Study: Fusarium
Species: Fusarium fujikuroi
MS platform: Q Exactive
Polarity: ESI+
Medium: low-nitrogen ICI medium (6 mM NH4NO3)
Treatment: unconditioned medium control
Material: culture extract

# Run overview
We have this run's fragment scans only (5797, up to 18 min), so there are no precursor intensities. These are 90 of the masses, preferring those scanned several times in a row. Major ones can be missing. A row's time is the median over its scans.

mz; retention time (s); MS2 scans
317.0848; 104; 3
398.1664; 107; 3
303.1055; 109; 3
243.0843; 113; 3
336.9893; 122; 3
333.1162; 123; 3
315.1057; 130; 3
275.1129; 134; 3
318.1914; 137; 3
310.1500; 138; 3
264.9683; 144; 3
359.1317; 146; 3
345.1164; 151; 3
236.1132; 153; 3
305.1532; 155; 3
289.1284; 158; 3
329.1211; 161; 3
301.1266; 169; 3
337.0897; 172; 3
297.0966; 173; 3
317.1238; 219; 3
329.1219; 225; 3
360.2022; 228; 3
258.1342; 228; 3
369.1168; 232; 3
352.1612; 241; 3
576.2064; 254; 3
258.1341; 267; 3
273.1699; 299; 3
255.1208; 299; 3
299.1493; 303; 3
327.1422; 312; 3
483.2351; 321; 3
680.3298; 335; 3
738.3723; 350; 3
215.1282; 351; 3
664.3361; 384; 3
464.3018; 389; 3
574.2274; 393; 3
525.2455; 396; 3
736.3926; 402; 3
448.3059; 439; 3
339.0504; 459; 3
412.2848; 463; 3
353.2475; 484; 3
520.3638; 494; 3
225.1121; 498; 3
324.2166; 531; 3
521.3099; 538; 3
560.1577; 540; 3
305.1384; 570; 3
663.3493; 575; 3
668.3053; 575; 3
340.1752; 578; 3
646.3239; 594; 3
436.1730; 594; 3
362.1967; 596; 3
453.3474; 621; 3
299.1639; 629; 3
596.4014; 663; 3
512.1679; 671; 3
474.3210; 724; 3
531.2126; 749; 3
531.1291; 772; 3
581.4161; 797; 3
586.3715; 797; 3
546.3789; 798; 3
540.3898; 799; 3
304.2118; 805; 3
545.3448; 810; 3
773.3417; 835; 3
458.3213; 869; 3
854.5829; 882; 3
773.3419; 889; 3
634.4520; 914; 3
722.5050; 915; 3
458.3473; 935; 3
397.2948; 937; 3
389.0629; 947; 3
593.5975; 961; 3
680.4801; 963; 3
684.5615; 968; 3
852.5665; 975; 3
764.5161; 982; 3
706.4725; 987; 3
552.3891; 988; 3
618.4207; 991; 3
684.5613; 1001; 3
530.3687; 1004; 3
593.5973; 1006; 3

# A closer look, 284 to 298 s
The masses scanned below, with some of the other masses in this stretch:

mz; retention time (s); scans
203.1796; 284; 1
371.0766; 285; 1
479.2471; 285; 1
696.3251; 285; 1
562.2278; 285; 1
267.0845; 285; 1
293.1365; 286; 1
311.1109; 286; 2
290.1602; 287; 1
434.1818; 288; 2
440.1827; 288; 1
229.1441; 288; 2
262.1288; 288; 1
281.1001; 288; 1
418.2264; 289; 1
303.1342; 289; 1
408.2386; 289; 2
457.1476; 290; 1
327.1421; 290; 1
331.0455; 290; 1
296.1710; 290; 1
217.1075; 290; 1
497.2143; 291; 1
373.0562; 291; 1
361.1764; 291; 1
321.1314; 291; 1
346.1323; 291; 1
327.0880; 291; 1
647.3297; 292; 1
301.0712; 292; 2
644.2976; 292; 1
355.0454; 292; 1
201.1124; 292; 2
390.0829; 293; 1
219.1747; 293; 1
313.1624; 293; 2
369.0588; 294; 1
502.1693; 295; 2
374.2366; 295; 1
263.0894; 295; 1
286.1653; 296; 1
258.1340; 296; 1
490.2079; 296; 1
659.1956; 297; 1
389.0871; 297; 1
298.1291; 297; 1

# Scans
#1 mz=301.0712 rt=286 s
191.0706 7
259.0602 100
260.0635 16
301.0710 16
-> Ion formula probably C16H13O6+.
Fragment ions: 259.0602: C14H11O5+ (C2H2O lost) | 301.0710: precursor

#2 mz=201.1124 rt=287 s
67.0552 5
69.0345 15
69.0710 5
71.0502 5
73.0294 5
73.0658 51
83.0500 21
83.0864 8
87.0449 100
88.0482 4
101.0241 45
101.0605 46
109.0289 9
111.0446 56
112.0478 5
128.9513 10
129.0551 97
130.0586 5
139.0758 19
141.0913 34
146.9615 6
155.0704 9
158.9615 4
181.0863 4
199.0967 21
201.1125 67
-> Ion formula C10H17O4+; adduct and structure open.
Fragment ions: 67.0552: C5H7+ | 69.0345: C4H5O+ | 69.0710: C5H9+ | 71.0502: C4H7O+ | 73.0294: C3H5O2+ | 73.0658: C4H9O+ | 83.0500: C5H7O+ | 83.0864: C6H11+ | 87.0449: C4H7O2+ | 101.0241: C4H5O3+ | 101.0605: C5H9O2+ | 109.0289: C6H5O2+ | 111.0446: C6H7O2+ (C4H10O2 lost) | 129.0551: C6H9O3+ (C4H8O lost) | 139.0758: C8H11O2+ (C2H6O2 lost) | 141.0913: C8H13O2+ (C2H4O2 lost) | 155.0704: C8H11O3+ (C2H6O lost) | 201.1125: precursor
Ranked candidates for C10H16O4 [M+H]+: 1,6-dioxacyclododecane-7,12-dione, O=C1CCCCC(=O)OCCCCO1, p=0.10 | other, p=0.90

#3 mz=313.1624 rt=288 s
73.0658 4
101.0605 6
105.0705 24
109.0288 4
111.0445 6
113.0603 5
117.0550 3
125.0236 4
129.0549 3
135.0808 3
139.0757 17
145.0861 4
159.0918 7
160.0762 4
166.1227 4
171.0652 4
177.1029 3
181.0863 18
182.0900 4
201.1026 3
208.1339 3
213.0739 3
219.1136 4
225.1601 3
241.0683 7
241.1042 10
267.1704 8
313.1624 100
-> Likely formula C14H26O6 ([M+Na]+, ion C14H26NaO6+). This scan alone may not settle the call.
Fragment ions: 73.0658: C4H9O+ | 101.0605: C5H9O2+ | 105.0705: C8H9+ | 109.0288: C6H5O2+ | 111.0445: C6H7O2+ | 113.0603: C6H9O2+ | 117.0550: C5H9O3+ | 125.0236: C6H5O3+ | 129.0549: C6H9O3+ | 135.0808: C9H11O+ | 139.0757: C8H11O2+ | 145.0861: C7H13O3+ | 171.0652: C8H11O4+ | 213.0739: C8H14NaO5+ | 241.0683: C9H14NaO6+ (C5H12 lost) | 241.1042: C10H18NaO5+ (C4H8O lost)

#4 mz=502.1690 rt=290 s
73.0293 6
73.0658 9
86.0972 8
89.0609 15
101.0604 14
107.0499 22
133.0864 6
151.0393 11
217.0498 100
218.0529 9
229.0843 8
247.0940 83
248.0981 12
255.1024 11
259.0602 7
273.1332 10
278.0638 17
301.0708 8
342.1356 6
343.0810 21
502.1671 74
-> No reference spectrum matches. Formula: undetermined. Low-mass fragments fit 107.0499 C7H7O+, 101.0604 C5H9O2+, 89.0609 C4H9O2+, 86.0972 C5H12N+, 73.0658 C4H9O+, 73.0293 C3H5O2+.

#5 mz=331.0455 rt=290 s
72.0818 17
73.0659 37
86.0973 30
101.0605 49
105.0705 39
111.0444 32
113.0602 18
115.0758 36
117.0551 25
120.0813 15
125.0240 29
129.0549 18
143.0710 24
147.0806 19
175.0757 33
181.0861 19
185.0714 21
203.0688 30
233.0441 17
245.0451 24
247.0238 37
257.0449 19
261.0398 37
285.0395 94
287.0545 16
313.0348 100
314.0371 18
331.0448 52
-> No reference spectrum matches. Candidate ion formulas, none certain: C13H13N2NaO5P+, score 0.29; C14H13ClN2NaO4+, score 0.08. Losses from the precursor: C2H2O3 to 257.0449, C3H2O3 to 245.0451. Low-mass fragments fit 125.0240 C6H5O3+, 120.0813 C8H10N+, 117.0551 C5H9O3+, 105.0705 C8H9+, 101.0605 C5H9O2+, 86.0973 C5H12N+, 73.0659 C4H9O+, 72.0818 C4H10N+. Often a marker: 120.0813 (phenylalanine immonium), 86.0973 (leucine or isoleucine immonium); isomers are possible.

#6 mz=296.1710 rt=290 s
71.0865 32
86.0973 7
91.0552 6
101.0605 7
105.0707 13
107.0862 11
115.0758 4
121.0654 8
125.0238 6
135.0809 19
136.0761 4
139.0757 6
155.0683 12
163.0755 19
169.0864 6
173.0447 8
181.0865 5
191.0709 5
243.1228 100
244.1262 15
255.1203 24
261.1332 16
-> Ion formula probably C12H26NO7+.
Fragment ions: 71.0865: C5H11+ | 86.0973: C5H12N+ | 91.0552: C7H7+ | 101.0605: C5H9O2+ | 105.0707: C8H9+ | 107.0862: C8H11+ | 115.0758: C6H11O2+ | 121.0654: C8H9O+ | 125.0238: C6H5O3+ | 135.0809: C9H11O+ | 136.0761: C8H10NO+ | 139.0757: C8H11O2+ | 163.0755: C10H11O2+ | 169.0864: C9H13O3+ | 181.0865: C10H13O3+ | 243.1228: C12H19O5+ (2 H2O + NH3 lost) | 261.1332: C12H21O6+ (H2O + NH3 lost)

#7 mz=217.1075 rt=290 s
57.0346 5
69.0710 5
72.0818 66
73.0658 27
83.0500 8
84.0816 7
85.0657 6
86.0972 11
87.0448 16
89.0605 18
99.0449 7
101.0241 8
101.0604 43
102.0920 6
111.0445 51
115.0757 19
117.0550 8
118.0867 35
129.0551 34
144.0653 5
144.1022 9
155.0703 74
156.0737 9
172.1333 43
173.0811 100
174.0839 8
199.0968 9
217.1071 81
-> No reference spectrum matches. Formula: undetermined. Low-mass fragments fit 117.0550 C5H9O3+, 101.0604 C5H9O2+, 101.0241 C4H5O3+, 99.0449 C5H7O2+, 89.0605 C4H9O2+, 87.0448 C4H7O2+, 86.0972 C5H12N+, 85.0657 C5H9O+, 84.0816 C5H10N+, 83.0500 C5H7O+, 73.0658 C4H9O+, 72.0818 C4H10N+, 69.0710 C5H9+, 57.0346 C3H5O+. Often a marker: 89.0605 (polyethylene glycol unit); isomers are possible.

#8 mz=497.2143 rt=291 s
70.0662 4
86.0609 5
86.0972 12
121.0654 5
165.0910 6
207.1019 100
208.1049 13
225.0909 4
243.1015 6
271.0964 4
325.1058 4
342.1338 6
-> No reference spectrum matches. Formula: undetermined. Low-mass fragments fit 121.0654 C8H9O+, 86.0972 C5H12N+, 86.0609 C4H8NO+.

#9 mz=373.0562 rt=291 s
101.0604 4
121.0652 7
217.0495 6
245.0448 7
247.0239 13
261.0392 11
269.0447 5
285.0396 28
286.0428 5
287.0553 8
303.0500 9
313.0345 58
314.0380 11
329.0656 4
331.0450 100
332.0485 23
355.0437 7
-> Ion formula probably C18H13O9+.
Fragment ions: 217.0495: C12H9O4+ | 245.0448: C13H9O5+ | 247.0239: C12H7O6+ | 261.0392: C13H9O6+ | 269.0447: C15H9O5+ | 285.0396: C15H9O6+ (C3H4O3 lost) | 287.0553: C15H11O6+ (C3H2O3 lost) | 303.0500: C15H11O7+ (C3H2O2 lost) | 313.0345: C16H9O7+ (C2H4O2 lost) | 329.0656: C17H13O7+ (CO2 lost) | 331.0450: C16H11O8+ (C2H2O lost)

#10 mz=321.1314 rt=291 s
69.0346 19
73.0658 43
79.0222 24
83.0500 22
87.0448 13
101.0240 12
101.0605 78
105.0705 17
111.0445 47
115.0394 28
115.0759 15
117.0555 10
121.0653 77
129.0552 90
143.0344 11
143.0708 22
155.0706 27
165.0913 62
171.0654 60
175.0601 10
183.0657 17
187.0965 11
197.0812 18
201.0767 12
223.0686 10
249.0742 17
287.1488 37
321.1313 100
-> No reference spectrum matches. Candidate ion formulas, none certain: C17H21O6+, score 0.16; C15H22NaO6+, score 0.09. Low-mass fragments fit 117.0555 C5H9O3+, 115.0759 C6H11O2+, 115.0394 C5H7O3+, 105.0705 C8H9+, 101.0605 C5H9O2+, 101.0240 C4H5O3+, 87.0448 C4H7O2+, 83.0500 C5H7O+, 73.0658 C4H9O+, 69.0346 C4H5O+.

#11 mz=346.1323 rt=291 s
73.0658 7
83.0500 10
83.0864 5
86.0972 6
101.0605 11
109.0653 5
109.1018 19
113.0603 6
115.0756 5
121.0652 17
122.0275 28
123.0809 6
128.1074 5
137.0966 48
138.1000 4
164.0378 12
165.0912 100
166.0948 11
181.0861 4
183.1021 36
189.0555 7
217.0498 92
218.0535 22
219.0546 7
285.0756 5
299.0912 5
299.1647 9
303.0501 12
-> Likely formula C15H23NO6S ([M+H]+, ion C15H24NO6S+). This scan alone may not settle the call.
Fragment ions: 73.0658: C4H9O+ | 83.0500: C5H7O+ | 83.0864: C6H11+ | 86.0972: C5H12N+ | 101.0605: C5H9O2+ | 109.0653: C7H9O+ | 109.1018: C8H13+ | 113.0603: C6H9O2+ | 115.0756: C6H11O2+ | 121.0652: C8H9O+ | 122.0275: C3H8NO2S+ | 123.0809: C8H11O+ | 128.1074: C7H14NO+ | 137.0966: C9H13O+ | 164.0378: C5H10NO3S+ | 165.0912: C10H13O2+ | 181.0861: C10H13O3+ | 183.1021: C10H15O3+ | 189.0555: C11H9O3+ | 217.0498: C12H9O4+

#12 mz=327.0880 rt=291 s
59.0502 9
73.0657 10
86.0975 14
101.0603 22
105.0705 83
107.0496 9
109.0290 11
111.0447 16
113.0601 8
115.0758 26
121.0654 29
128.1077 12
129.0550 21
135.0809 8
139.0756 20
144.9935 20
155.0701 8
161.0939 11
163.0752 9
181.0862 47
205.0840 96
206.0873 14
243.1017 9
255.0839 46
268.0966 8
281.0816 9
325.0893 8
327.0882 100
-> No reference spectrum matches. Formula: undetermined. Low-mass fragments fit 128.1077 C7H14NO+, 121.0654 C8H9O+, 111.0447 C6H7O2+, 109.0290 C6H5O2+, 105.0705 C8H9+, 101.0603 C5H9O2+, 86.0975 C5H12N+, 73.0657 C4H9O+, 59.0502 C3H7O+.

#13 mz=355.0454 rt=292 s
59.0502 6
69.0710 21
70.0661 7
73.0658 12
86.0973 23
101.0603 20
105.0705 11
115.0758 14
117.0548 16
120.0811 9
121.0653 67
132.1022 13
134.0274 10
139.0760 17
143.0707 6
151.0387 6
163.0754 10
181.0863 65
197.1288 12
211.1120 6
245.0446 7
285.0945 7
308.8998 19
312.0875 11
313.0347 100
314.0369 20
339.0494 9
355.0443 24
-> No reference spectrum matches. Candidate ion formulas, none certain: C10H17N2O8P2+, score 0.43. Losses from the precursor: C2H2O to 313.0347. Low-mass fragments fit 120.0811 C8H10N+, 117.0548 C5H9O3+, 105.0705 C8H9+, 101.0603 C5H9O2+, 86.0973 C5H12N+, 73.0658 C4H9O+, 70.0661 C4H8N+, 69.0710 C5H9+, 59.0502 C3H7O+. Often a marker: 86.0973 (leucine or isoleucine immonium); isomers are possible.

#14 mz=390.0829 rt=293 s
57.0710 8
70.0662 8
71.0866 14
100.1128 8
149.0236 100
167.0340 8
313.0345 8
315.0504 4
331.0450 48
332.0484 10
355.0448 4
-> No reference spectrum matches. Candidate ion formulas, none certain: C18H16NO9+, score 0.57; C19H20NO4S2+, score 0.13. Assuming C18H16NO9+: peaks explained: 355.0448 C18H11O8+, 331.0450 C16H11O8+, 315.0504 C16H11O7+, 313.0345 C16H9O7+, 167.0340 C8H7O4+, 149.0236 C8H5O3+, 57.0710 C4H9+.

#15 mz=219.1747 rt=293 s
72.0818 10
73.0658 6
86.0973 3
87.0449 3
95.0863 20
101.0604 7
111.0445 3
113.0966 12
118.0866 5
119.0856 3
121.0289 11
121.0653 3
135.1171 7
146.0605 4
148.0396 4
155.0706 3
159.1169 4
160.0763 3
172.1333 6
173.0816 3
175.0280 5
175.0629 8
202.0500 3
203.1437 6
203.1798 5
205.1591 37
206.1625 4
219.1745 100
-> Ion formula C15H23O+; adduct and structure open.
Fragment ions: 73.0658: C4H9O+ | 95.0863: C7H11+ | 113.0966: C7H13O+ | 119.0856: C9H11+ | 121.0653: C8H9O+ (C7H14 lost) | 135.1171: C10H15+ (C5H8O lost) | 159.1169: C12H15+ (C3H8O lost) | 203.1437: C14H19O+ (CH4 lost) | 205.1591: C14H21O+ (CH2 lost) | 219.1745: precursor
Ranked candidates: beta-Sinensal, C=CC(=C)CCC=C(C)CCC=C(C)C=O as [M+H]+, p=0.24 | Capsidiol, C=C(C)C1CC=C2C(O)CC(O)C(C)C2(C)C1 as [M+H-H2O]+, p=0.06 | beta-Vetivone, CC1=CC(=O)CC(C)C12CCC(=C(C)C)C2 as [M+H]+, p=0.06 | other, p=0.64

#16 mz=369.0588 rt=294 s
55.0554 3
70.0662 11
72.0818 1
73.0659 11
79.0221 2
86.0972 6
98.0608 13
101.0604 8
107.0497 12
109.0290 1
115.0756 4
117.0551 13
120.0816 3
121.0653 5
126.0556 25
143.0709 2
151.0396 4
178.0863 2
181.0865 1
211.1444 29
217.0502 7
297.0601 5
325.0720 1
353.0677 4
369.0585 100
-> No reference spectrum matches. Formula: undetermined. Low-mass fragments fit 126.0556 C6H8NO2+, 120.0816 C8H10N+, 117.0551 C5H9O3+, 107.0497 C7H7O+, 101.0604 C5H9O2+, 98.0608 C5H8NO+, 86.0972 C5H12N+, 73.0659 C4H9O+, 70.0662 C4H8N+, 55.0554 C4H7+. Often a marker: 86.0972 (leucine or isoleucine immonium), 70.0662 (proline immonium); isomers are possible.

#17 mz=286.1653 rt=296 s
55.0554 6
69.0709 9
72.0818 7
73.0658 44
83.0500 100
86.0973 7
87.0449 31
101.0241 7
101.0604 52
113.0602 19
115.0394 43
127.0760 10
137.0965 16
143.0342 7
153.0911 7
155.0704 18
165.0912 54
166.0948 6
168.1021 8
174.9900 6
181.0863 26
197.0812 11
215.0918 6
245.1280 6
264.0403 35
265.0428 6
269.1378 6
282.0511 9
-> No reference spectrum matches. Candidate ion formulas, none certain: C14H24NO5+, score 0.86. Assuming C14H24NO5+: fragment formulas: 269.1378 C14H21O5+, 215.0918 C10H15O5+, 197.0812 C10H13O4+, 181.0863 C10H13O3+, 168.1021 C9H14NO2+, 165.0912 C10H13O2+, 155.0704 C8H11O3+, 153.0911 C9H13O2+, 143.0342 C6H7O4+, 137.0965 C9H13O+, 127.0760 C7H11O2+, 115.0394 C5H7O3+, 113.0602 C6H9O2+, 101.0604 C5H9O2+, 101.0241 C4H5O3+, 87.0449 C4H7O2+, 83.0500 C5H7O+, 73.0658 C4H9O+, 69.0709 C5H9+, 55.0554 C4H7+.

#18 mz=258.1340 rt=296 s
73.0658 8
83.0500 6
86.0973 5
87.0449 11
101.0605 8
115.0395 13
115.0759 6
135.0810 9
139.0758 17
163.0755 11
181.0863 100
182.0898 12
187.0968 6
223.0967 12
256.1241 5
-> Likely formula C12H16O5 ([M+NH4]+, ion C12H20NO5+).
Fragment ions: 73.0658: C4H9O+ | 83.0500: C5H7O+ | 87.0449: C4H7O2+ | 101.0605: C5H9O2+ | 115.0395: C5H7O3+ | 115.0759: C6H11O2+ | 135.0810: C9H11O+ | 139.0758: C8H11O2+ | 163.0755: C10H11O2+ | 181.0863: C10H13O3+ (C2H7NO2 lost) | 187.0968: C9H15O4+ (C3H5NO lost) | 223.0967: C12H15O4+ (H2O + NH3 lost)

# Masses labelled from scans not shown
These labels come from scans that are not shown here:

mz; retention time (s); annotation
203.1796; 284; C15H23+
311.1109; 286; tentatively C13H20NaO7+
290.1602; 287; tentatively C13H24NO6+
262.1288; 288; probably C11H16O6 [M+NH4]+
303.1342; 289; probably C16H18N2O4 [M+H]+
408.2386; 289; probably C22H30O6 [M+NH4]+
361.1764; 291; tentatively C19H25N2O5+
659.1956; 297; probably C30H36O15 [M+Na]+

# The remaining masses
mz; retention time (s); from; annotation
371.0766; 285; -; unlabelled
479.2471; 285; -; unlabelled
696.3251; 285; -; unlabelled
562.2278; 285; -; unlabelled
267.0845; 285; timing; probably [M+Na]+ of the molecule that gives 262.1288 (C11H16O6)
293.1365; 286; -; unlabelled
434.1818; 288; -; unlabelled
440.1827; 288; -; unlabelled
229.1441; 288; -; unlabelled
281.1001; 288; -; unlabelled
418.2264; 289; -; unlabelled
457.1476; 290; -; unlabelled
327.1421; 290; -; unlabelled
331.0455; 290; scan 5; unlabelled
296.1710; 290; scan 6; tentatively C12H26NO7+
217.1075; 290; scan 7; unlabelled
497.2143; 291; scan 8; unlabelled
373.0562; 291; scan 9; tentatively C18H13O9+
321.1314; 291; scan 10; unlabelled
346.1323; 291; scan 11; probably C15H23NO6S [M+H]+
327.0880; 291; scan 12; unlabelled
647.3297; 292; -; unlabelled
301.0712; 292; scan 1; tentatively C16H13O6+
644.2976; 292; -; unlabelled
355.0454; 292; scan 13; unlabelled
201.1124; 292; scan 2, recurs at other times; C10H17O4+ (perhaps background, or a peak's tail)
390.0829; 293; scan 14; unlabelled
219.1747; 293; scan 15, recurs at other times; C15H23O+ (perhaps background, or a peak's tail)
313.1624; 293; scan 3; probably C14H26O6 [M+Na]+
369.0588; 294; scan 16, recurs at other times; unlabelled (perhaps background, or a peak's tail)
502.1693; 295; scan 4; unlabelled
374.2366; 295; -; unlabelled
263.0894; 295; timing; probably [M+Na]+ of the molecule that gives 258.1340 (C12H16O5)
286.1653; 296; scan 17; unlabelled
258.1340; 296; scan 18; probably C12H16O5 [M+NH4]+
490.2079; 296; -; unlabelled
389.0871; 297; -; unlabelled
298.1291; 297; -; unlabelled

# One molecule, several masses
- At 288 s, 2 masses probably come from one molecule, C11H16O6: 262.1288 [M+NH4]+ and 267.0845 [M+Na]+.
- At 296 s, 2 masses probably come from one molecule, C12H16O5: 258.1340 [M+NH4]+ and 263.0894 [M+Na]+.